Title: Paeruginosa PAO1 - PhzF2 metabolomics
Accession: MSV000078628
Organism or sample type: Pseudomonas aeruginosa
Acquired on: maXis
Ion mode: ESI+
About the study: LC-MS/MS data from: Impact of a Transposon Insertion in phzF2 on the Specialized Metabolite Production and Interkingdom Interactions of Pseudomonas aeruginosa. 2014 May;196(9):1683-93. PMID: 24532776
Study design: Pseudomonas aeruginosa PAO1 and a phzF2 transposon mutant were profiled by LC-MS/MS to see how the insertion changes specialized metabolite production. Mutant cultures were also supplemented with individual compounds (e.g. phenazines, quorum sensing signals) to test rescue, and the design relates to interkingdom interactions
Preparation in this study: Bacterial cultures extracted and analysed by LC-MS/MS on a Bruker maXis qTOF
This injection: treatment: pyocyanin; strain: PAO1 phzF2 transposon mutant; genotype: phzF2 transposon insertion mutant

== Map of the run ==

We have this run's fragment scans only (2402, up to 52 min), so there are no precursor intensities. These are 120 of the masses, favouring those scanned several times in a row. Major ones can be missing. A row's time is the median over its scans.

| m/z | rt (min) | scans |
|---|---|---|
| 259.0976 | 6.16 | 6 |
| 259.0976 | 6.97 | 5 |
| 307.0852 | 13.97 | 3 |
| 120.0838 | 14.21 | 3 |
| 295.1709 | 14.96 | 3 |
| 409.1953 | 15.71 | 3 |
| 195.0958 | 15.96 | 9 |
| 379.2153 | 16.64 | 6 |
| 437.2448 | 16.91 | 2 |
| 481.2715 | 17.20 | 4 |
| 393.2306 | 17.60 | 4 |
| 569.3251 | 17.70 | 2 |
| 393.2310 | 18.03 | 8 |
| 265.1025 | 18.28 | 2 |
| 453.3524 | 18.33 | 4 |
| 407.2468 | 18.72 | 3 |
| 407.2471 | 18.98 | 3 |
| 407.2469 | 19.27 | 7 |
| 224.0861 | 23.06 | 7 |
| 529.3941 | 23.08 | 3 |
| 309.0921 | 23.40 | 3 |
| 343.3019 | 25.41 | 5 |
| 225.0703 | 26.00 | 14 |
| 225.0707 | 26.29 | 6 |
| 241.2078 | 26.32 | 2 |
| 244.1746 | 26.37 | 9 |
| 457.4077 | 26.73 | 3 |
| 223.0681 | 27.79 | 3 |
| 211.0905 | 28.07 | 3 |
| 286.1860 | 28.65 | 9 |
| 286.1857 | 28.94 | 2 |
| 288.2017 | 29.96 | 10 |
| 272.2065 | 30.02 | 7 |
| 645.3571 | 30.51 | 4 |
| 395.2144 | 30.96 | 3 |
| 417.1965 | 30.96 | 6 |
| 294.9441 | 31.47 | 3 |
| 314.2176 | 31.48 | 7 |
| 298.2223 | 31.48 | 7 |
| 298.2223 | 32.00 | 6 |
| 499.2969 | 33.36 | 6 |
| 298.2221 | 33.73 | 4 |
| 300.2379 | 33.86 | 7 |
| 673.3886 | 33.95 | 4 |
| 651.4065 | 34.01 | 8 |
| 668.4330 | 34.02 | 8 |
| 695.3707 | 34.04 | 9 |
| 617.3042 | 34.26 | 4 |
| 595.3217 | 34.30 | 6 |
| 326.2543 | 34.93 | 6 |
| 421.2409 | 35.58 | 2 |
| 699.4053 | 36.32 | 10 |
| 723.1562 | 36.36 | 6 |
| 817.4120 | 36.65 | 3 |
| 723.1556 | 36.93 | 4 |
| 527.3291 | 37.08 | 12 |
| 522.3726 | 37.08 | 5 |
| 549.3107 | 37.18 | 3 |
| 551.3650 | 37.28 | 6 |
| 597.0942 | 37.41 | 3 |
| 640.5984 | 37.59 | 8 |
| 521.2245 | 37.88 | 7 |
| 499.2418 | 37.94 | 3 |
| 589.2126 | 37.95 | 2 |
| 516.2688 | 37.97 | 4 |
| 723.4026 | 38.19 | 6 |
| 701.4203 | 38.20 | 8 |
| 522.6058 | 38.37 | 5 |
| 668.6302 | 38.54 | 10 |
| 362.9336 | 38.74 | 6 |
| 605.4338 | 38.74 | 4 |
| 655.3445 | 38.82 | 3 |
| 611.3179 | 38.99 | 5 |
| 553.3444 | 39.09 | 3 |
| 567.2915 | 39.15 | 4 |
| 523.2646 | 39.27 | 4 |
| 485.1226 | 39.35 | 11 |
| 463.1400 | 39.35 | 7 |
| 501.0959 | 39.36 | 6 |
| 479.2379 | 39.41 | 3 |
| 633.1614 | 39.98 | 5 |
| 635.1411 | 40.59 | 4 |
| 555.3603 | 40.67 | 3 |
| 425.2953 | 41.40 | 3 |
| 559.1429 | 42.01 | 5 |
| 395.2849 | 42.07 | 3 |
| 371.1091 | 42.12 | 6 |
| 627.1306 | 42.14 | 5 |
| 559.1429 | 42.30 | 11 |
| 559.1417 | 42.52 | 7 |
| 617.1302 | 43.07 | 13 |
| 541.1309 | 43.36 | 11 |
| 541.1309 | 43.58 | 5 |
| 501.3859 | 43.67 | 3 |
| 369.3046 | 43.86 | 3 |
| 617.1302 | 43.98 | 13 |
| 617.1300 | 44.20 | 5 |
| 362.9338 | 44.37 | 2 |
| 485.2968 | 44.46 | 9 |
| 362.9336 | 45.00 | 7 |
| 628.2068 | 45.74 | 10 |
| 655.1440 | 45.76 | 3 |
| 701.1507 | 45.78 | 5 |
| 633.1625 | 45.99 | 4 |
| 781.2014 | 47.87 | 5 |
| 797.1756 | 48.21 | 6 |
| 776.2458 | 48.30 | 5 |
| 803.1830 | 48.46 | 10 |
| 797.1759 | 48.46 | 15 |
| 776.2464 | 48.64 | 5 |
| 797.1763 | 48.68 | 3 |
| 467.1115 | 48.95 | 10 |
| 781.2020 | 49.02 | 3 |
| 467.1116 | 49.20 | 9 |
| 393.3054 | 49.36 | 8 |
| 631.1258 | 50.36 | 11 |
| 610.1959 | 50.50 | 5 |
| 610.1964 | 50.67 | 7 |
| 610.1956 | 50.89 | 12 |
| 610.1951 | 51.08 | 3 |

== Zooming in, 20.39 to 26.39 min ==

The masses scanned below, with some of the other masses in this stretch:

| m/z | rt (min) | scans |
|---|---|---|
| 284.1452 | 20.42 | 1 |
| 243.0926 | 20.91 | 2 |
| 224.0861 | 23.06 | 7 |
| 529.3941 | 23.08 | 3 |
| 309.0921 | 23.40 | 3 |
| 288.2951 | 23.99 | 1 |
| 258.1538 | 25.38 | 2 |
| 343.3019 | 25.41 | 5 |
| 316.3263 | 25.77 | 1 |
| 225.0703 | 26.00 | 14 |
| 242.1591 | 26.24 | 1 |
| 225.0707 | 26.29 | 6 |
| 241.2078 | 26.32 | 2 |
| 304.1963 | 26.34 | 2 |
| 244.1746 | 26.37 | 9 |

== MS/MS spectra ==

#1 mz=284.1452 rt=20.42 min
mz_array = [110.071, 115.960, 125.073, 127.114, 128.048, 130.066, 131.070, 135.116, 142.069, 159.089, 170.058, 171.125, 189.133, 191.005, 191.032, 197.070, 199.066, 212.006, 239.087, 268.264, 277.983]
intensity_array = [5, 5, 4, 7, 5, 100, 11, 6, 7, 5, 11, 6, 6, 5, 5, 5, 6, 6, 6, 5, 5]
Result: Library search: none. Ranked ion formulas (unconfirmed): C13H22N3O2S+ 0.20. Fragments with one fitting formula: 130.066 C9H8N+.

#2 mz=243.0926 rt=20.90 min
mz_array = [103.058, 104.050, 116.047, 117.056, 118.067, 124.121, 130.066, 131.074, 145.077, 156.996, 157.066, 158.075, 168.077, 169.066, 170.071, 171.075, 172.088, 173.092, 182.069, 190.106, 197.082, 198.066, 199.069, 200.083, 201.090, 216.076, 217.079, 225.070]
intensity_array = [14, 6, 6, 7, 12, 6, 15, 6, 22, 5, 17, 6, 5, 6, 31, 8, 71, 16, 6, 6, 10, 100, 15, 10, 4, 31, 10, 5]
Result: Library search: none. No formula scored well. Fragments with one fitting formula: 104.050 C7H6N+.

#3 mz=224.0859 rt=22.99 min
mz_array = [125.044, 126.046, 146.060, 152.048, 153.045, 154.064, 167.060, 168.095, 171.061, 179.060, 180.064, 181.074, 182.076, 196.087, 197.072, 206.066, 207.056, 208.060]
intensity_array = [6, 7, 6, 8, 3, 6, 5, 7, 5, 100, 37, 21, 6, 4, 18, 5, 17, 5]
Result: C13H10N3O+; most likely C13H9N3O as [M+H]+. No structure assigned.
Possible structures for C13H9N3O [M+H]+ (probability):
phenazine-1-carboxamide, NC(=O)c1cccc2nc3ccccc3nc12, p=0.44
none of these, p=0.56
Assigned peaks:
m/z 207.056 C13H7N2O+ (loss of NH3)
m/z 197.072 C12H9N2O+ (loss of HCN)
m/z 196.087 C12H10N3+ (loss of CO)
m/z 179.060 C12H7N2+ (loss of CH3NO)
m/z 167.060 C11H7N2+ (loss of C2H3NO)
m/z 154.064 C11H8N+ (loss of C2H2N2O)
m/z 146.060 C9H8NO+ (loss of C4H2N2)

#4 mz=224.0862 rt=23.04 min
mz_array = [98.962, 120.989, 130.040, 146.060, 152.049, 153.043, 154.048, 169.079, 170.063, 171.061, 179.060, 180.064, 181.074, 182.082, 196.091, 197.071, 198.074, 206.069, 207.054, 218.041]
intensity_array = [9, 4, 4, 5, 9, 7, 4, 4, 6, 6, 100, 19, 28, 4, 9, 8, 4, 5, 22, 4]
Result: C13H10N3O+; most likely C13H9N3O as [M+H]+. No structure assigned.
Possible structures for C13H9N3O [M+H]+ (probability):
phenazine-1-carboxamide, NC(=O)c1cccc2nc3ccccc3nc12, p=0.44
none of these, p=0.56
Assigned peaks:
m/z 207.054 C13H7N2O+ (loss of NH3)
m/z 197.071 C12H9N2O+ (loss of HCN)
m/z 181.074 C12H9N2+ (loss of HNCO)
m/z 179.060 C12H7N2+ (loss of CH3NO)
m/z 152.049 C11H6N+ (loss of C2H4N2O)
m/z 146.060 C9H8NO+ (loss of C4H2N2)
m/z 130.040 C7H4N3+ (loss of C6H6O)

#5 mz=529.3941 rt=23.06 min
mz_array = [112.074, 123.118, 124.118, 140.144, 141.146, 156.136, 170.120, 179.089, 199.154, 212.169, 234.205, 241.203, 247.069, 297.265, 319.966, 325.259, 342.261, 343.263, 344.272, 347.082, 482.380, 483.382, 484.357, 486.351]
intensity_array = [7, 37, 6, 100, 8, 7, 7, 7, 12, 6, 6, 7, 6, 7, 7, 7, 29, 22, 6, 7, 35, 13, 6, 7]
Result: Best ion formula, uncertain: C28H53N2O7+.
Assigned peaks:
m/z 234.205 C12H28NO3+
m/z 140.144 C9H18N+
m/z 123.118 C9H15+

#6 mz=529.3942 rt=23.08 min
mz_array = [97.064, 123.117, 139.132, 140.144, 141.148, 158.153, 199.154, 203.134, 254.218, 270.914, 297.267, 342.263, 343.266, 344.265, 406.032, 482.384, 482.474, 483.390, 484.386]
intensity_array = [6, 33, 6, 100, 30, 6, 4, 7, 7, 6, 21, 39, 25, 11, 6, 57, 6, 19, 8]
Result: Best ion formula, uncertain: C28H53N2O7+.
Assigned peaks:
m/z 342.263 C19H36NO4+
m/z 158.153 C9H20NO+
m/z 140.144 C9H18N+
m/z 123.117 C9H15+
m/z 97.064 C6H9O+

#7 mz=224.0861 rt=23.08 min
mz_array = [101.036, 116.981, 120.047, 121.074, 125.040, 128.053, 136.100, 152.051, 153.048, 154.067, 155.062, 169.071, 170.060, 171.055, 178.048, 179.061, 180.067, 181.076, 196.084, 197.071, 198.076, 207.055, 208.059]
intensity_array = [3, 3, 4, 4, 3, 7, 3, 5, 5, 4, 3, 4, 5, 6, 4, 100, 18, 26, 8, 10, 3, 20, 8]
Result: C13H10N3O+; most likely C13H9N3O as [M+H]+. No structure assigned.
Possible structures for C13H9N3O [M+H]+ (probability):
phenazine-1-carboxamide, NC(=O)c1cccc2nc3ccccc3nc12, p=0.44
none of these, p=0.56
Assigned peaks:
m/z 207.055 C13H7N2O+ (loss of NH3)
m/z 197.071 C12H9N2O+ (loss of HCN)
m/z 181.076 C12H9N2+ (loss of HNCO)
m/z 179.061 C12H7N2+ (loss of CH3NO)
m/z 171.055 C10H7N2O+ (loss of C3H3N)
m/z 170.060 C11H8NO+ (loss of C2H2N2)

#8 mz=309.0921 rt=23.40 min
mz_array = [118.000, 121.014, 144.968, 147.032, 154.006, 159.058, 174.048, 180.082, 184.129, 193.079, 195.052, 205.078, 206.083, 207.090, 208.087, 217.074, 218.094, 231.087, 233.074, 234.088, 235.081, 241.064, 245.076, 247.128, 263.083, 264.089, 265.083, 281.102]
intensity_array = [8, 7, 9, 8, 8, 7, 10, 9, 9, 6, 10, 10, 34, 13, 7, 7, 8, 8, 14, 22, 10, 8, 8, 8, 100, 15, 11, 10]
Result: C17H13N2O4+; most likely C17H12N2O4 as [M+H]+. No structure assigned. This scan alone may not settle the call.
Possible structures for C17H12N2O4 [M+H]+ (probability):
Flazin, O=C(O)c1cc2c([nH]c3ccccc32)c(-c2ccc(CO)o2)n1, p=0.34
Chaetominedione, O=c1[nH]c(=O)c(-c2ccc(CO)o2)c2[nH]c3ccccc3cc1-2, p=0.06
none of these, p=0.60
Assigned peaks:
m/z 263.083 C16H11N2O2+ (loss of CH2O2)
m/z 217.074 C15H9N2+ (loss of C2H4O4)
m/z 205.078 C14H9N2+
m/z 180.082 C13H10N+

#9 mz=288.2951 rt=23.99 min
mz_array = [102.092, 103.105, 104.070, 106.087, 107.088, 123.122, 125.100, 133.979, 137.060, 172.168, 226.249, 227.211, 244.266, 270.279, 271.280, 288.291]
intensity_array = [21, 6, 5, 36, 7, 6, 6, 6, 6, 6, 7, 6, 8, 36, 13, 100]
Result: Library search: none. No formula scored well.

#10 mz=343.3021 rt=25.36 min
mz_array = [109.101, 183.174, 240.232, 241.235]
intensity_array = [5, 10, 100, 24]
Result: Best ion formula, uncertain: C19H39N2O3+.
Assigned peaks:
m/z 240.232 C15H30NO+
m/z 183.174 C12H23O+
m/z 109.101 C8H13+

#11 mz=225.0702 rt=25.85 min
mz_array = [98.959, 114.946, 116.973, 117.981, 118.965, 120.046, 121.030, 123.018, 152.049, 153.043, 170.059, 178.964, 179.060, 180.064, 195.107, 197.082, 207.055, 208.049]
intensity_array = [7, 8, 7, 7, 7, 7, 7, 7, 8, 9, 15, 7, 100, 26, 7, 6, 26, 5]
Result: [M+H]+ of C13H8N2O2, probably phenazine-1-carboxylic acid, O=C(O)c1cccc2nc3ccccc3nc12.
Possible structures for C13H8N2O2 [M+H]+ (probability):
phenazine-1-carboxylic acid, O=C(O)c1cccc2nc3ccccc3nc12, p=0.88
none of these, p=0.12
Assigned peaks:
m/z 207.055 C13H7N2O+ (loss of H2O)
m/z 179.060 C12H7N2+ (loss of CH2O2)
m/z 170.059 C11H8NO+ (loss of C2HNO)
m/z 152.049 C11H6N+ (loss of C2H3NO2)
m/z 123.018 C5H3N2O2+
m/z 121.030 C7H5O2+
m/z 120.046 C7H6NO+

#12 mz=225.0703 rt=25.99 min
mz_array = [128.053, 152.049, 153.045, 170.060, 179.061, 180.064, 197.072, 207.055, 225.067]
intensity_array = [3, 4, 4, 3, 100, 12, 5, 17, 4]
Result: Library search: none. Ranked ion formulas (unconfirmed): C12H14ClO2+ 0.18.

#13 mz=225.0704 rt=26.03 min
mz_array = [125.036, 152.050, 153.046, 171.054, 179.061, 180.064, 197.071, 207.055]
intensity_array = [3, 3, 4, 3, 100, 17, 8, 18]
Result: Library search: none. Ranked ion formulas (unconfirmed): C11H14O3P+ 0.11.

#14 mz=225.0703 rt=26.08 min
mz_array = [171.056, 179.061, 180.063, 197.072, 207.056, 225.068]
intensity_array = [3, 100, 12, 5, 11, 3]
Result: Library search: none. Ranked ion formulas (unconfirmed): C11H14O3P+ 0.37; C12H14ClO2+ 0.19.

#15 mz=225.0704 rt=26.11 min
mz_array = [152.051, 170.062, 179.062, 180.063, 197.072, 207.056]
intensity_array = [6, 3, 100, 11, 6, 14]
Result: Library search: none. Ranked ion formulas (unconfirmed): C11H14O3P+ 0.36.

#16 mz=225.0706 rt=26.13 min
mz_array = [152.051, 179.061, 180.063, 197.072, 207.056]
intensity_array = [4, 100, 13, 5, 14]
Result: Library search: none. Ranked ion formulas (unconfirmed): C11H14O3P+ 0.42.

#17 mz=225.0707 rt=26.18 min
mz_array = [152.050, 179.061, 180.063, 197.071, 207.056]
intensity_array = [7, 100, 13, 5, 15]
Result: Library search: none. Ranked ion formulas (unconfirmed): C12H14ClO2+ 0.09.

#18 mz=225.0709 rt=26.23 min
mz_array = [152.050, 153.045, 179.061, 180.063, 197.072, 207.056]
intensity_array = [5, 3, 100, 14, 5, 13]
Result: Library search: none. Ranked ion formulas (unconfirmed): C11H14O3P+ 0.15.

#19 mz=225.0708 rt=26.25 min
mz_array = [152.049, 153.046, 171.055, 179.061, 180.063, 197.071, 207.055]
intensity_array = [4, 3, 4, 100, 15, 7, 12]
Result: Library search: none. Ranked ion formulas (unconfirmed): C11H14O3P+ 0.08.

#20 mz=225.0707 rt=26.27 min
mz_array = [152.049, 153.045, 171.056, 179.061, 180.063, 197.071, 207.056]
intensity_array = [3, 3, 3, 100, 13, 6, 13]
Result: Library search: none. Ranked ion formulas (unconfirmed): C11H14O3P+ 0.16.

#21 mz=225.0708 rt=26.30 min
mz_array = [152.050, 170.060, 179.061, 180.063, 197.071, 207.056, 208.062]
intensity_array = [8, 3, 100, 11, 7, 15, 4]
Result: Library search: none. Ranked ion formulas (unconfirmed): C11H14O3P+ 0.11.

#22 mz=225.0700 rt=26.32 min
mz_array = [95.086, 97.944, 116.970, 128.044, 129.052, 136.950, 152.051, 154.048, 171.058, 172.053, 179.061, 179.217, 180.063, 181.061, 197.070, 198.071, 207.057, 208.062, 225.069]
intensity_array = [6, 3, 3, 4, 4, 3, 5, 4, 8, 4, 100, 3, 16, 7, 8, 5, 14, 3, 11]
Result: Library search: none. Ranked ion formulas (unconfirmed): C11H14O3P+ 0.66. Top candidate: [M+H]+ of C11H13O3P. Losses from the precursor: H2O to 207.057. Fragments with one fitting formula: 95.086 C7H11+.

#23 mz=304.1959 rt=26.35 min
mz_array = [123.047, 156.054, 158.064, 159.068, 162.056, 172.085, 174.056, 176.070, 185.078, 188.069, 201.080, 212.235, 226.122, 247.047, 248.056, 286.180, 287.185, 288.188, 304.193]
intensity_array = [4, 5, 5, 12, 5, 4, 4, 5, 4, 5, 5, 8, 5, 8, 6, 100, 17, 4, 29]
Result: Best ion formula, uncertain: C18H26NO3+.
Assigned peaks:
m/z 304.193 precursor
m/z 286.180 C18H24NO2+ (loss of H2O)
m/z 226.122 C15H16NO+
m/z 176.070 C10H10NO2+
m/z 174.056 C10H8NO2+
m/z 162.056 C9H8NO2+

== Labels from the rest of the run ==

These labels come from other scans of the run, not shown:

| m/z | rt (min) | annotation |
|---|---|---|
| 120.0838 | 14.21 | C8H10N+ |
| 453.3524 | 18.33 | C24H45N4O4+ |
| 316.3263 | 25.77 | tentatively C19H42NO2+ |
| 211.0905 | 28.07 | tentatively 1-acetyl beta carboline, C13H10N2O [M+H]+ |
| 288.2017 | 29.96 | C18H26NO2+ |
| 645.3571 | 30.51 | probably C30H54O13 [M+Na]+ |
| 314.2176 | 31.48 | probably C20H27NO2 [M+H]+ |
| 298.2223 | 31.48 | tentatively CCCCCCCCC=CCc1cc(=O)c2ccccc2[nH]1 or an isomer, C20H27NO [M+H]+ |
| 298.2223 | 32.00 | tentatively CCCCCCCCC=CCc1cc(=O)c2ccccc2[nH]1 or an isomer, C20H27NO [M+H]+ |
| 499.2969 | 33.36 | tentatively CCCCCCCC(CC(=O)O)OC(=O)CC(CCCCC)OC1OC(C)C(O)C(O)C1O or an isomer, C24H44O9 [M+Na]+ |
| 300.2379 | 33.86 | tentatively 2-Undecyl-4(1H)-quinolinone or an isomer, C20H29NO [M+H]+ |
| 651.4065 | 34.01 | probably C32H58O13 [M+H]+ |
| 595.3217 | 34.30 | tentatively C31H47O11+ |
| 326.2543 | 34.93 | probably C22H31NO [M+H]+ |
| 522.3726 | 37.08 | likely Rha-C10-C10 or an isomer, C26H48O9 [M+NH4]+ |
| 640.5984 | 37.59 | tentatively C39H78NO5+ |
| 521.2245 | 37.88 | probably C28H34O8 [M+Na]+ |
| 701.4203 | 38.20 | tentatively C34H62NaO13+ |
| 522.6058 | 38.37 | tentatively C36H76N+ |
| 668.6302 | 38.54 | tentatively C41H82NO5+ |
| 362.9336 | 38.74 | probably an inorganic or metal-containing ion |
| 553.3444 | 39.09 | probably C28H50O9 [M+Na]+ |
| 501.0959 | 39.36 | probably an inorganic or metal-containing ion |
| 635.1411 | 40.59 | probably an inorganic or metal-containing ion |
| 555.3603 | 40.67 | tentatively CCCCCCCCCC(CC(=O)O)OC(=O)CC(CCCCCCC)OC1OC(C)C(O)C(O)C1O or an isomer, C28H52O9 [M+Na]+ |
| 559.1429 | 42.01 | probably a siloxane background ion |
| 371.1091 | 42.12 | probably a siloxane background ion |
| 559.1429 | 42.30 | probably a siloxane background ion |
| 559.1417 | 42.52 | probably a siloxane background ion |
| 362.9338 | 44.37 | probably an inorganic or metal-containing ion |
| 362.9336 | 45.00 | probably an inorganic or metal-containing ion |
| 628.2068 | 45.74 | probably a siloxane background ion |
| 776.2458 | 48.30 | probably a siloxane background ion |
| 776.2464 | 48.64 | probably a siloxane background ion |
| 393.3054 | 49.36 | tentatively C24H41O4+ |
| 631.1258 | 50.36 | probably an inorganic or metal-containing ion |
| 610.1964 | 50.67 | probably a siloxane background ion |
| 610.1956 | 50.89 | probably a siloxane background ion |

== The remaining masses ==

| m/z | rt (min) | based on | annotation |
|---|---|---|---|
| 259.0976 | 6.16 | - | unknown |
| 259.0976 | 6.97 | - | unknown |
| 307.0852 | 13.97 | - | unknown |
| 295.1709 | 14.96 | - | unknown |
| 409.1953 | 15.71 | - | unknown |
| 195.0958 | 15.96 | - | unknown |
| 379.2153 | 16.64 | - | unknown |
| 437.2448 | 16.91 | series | probably a PEG-type polymer or detergent, one of a series with steps of C2H4O |
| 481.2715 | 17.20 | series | probably a PEG-type polymer or detergent, one of a series with steps of C2H4O |
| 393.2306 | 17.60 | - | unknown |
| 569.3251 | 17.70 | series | probably a PEG-type polymer or detergent, one of a series with steps of C2H4O |
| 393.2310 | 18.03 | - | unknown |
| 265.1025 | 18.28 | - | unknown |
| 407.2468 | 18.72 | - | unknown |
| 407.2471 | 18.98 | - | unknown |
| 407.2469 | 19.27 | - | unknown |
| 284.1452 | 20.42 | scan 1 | unknown |
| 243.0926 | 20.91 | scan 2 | unknown |
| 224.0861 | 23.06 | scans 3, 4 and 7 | probably C13H9N3O [M+H]+ |
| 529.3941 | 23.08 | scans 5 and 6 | tentatively C28H53N2O7+ |
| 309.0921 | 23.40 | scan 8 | probably C17H12N2O4 [M+H]+ |
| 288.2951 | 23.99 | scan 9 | unknown |
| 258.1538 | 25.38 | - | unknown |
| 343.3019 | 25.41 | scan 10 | tentatively C19H39N2O3+ |
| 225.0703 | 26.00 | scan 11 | likely phenazine-1-carboxylic acid, C13H8N2O2 [M+H]+ |
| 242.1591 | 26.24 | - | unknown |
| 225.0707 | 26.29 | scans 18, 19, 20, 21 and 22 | unknown |
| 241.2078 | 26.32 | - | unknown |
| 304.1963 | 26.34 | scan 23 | tentatively C18H26NO3+ |
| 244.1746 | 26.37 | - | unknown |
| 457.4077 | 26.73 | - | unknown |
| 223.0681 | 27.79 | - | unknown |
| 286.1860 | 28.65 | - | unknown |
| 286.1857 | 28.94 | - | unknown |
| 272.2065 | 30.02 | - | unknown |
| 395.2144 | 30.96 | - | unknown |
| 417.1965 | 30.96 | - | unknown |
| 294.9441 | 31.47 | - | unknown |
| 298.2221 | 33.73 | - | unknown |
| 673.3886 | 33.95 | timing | probably [M+Na]+ of the molecule that gives 651.4065 (C32H58O13) |
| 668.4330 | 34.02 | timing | probably [M+NH4]+ of the molecule that gives 651.4065 (C32H58O13) |
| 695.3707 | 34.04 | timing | probably [M+2Na-H]+ of the molecule that gives 651.4065 (C32H58O13) |
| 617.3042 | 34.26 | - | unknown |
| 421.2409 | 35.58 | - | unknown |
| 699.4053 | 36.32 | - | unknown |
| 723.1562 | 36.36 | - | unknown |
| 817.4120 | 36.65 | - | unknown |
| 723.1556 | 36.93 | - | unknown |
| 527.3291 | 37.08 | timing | probably [M+Na]+ of the molecule that gives 522.3726 (likely Rha-C10-C10 or an isomer) |
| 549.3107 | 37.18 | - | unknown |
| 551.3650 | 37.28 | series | probably a PEG-type polymer or detergent, one of a series with steps of C2H4O |
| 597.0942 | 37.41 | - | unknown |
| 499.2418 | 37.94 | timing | probably [M+H]+ of the molecule that gives 521.2245 (C28H34O8) |
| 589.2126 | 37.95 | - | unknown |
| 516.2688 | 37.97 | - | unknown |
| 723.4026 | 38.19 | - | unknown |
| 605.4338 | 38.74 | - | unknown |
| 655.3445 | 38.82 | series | probably a PEG-type polymer or detergent, one of a series with steps of C2H4O |
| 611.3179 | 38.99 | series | probably a PEG-type polymer or detergent, one of a series with steps of C2H4O |
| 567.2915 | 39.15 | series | probably a PEG-type polymer or detergent, one of a series with steps of C2H4O |
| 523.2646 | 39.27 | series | probably a PEG-type polymer or detergent, one of a series with steps of C2H4O |
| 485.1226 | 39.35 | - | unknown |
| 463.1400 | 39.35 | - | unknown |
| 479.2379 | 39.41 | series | probably a PEG-type polymer or detergent, one of a series with steps of C2H4O |
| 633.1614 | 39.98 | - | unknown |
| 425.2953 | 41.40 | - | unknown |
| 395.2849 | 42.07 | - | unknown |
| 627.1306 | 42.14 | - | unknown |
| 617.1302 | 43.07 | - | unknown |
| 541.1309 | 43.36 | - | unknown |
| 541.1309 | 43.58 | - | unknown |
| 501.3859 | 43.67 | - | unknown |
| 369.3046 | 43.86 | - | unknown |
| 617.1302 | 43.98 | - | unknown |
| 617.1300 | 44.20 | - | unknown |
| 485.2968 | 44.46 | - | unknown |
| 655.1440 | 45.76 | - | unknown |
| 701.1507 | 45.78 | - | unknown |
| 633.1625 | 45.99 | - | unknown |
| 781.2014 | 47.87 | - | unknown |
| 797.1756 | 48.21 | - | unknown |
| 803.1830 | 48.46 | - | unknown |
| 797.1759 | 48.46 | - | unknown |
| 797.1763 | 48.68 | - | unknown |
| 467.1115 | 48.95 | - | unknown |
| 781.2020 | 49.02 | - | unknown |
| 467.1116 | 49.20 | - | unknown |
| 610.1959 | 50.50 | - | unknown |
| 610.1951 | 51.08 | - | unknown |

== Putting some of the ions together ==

- At 34.01 min, 4 masses probably come from one molecule, C32H58O13: 651.4065 [M+H]+, 673.3886 [M+Na]+, 668.4330 [M+NH4]+ and 695.3707 [M+2Na-H]+.
- At 37.08 min, 2 masses probably come from one molecule, likely Rha-C10-C10 or an isomer (C26H48O9): 522.3726 [M+NH4]+ and 527.3291 [M+Na]+.
- At 37.88 min, 2 masses probably come from one molecule, C28H34O8: 521.2245 [M+Na]+ and 499.2418 [M+H]+.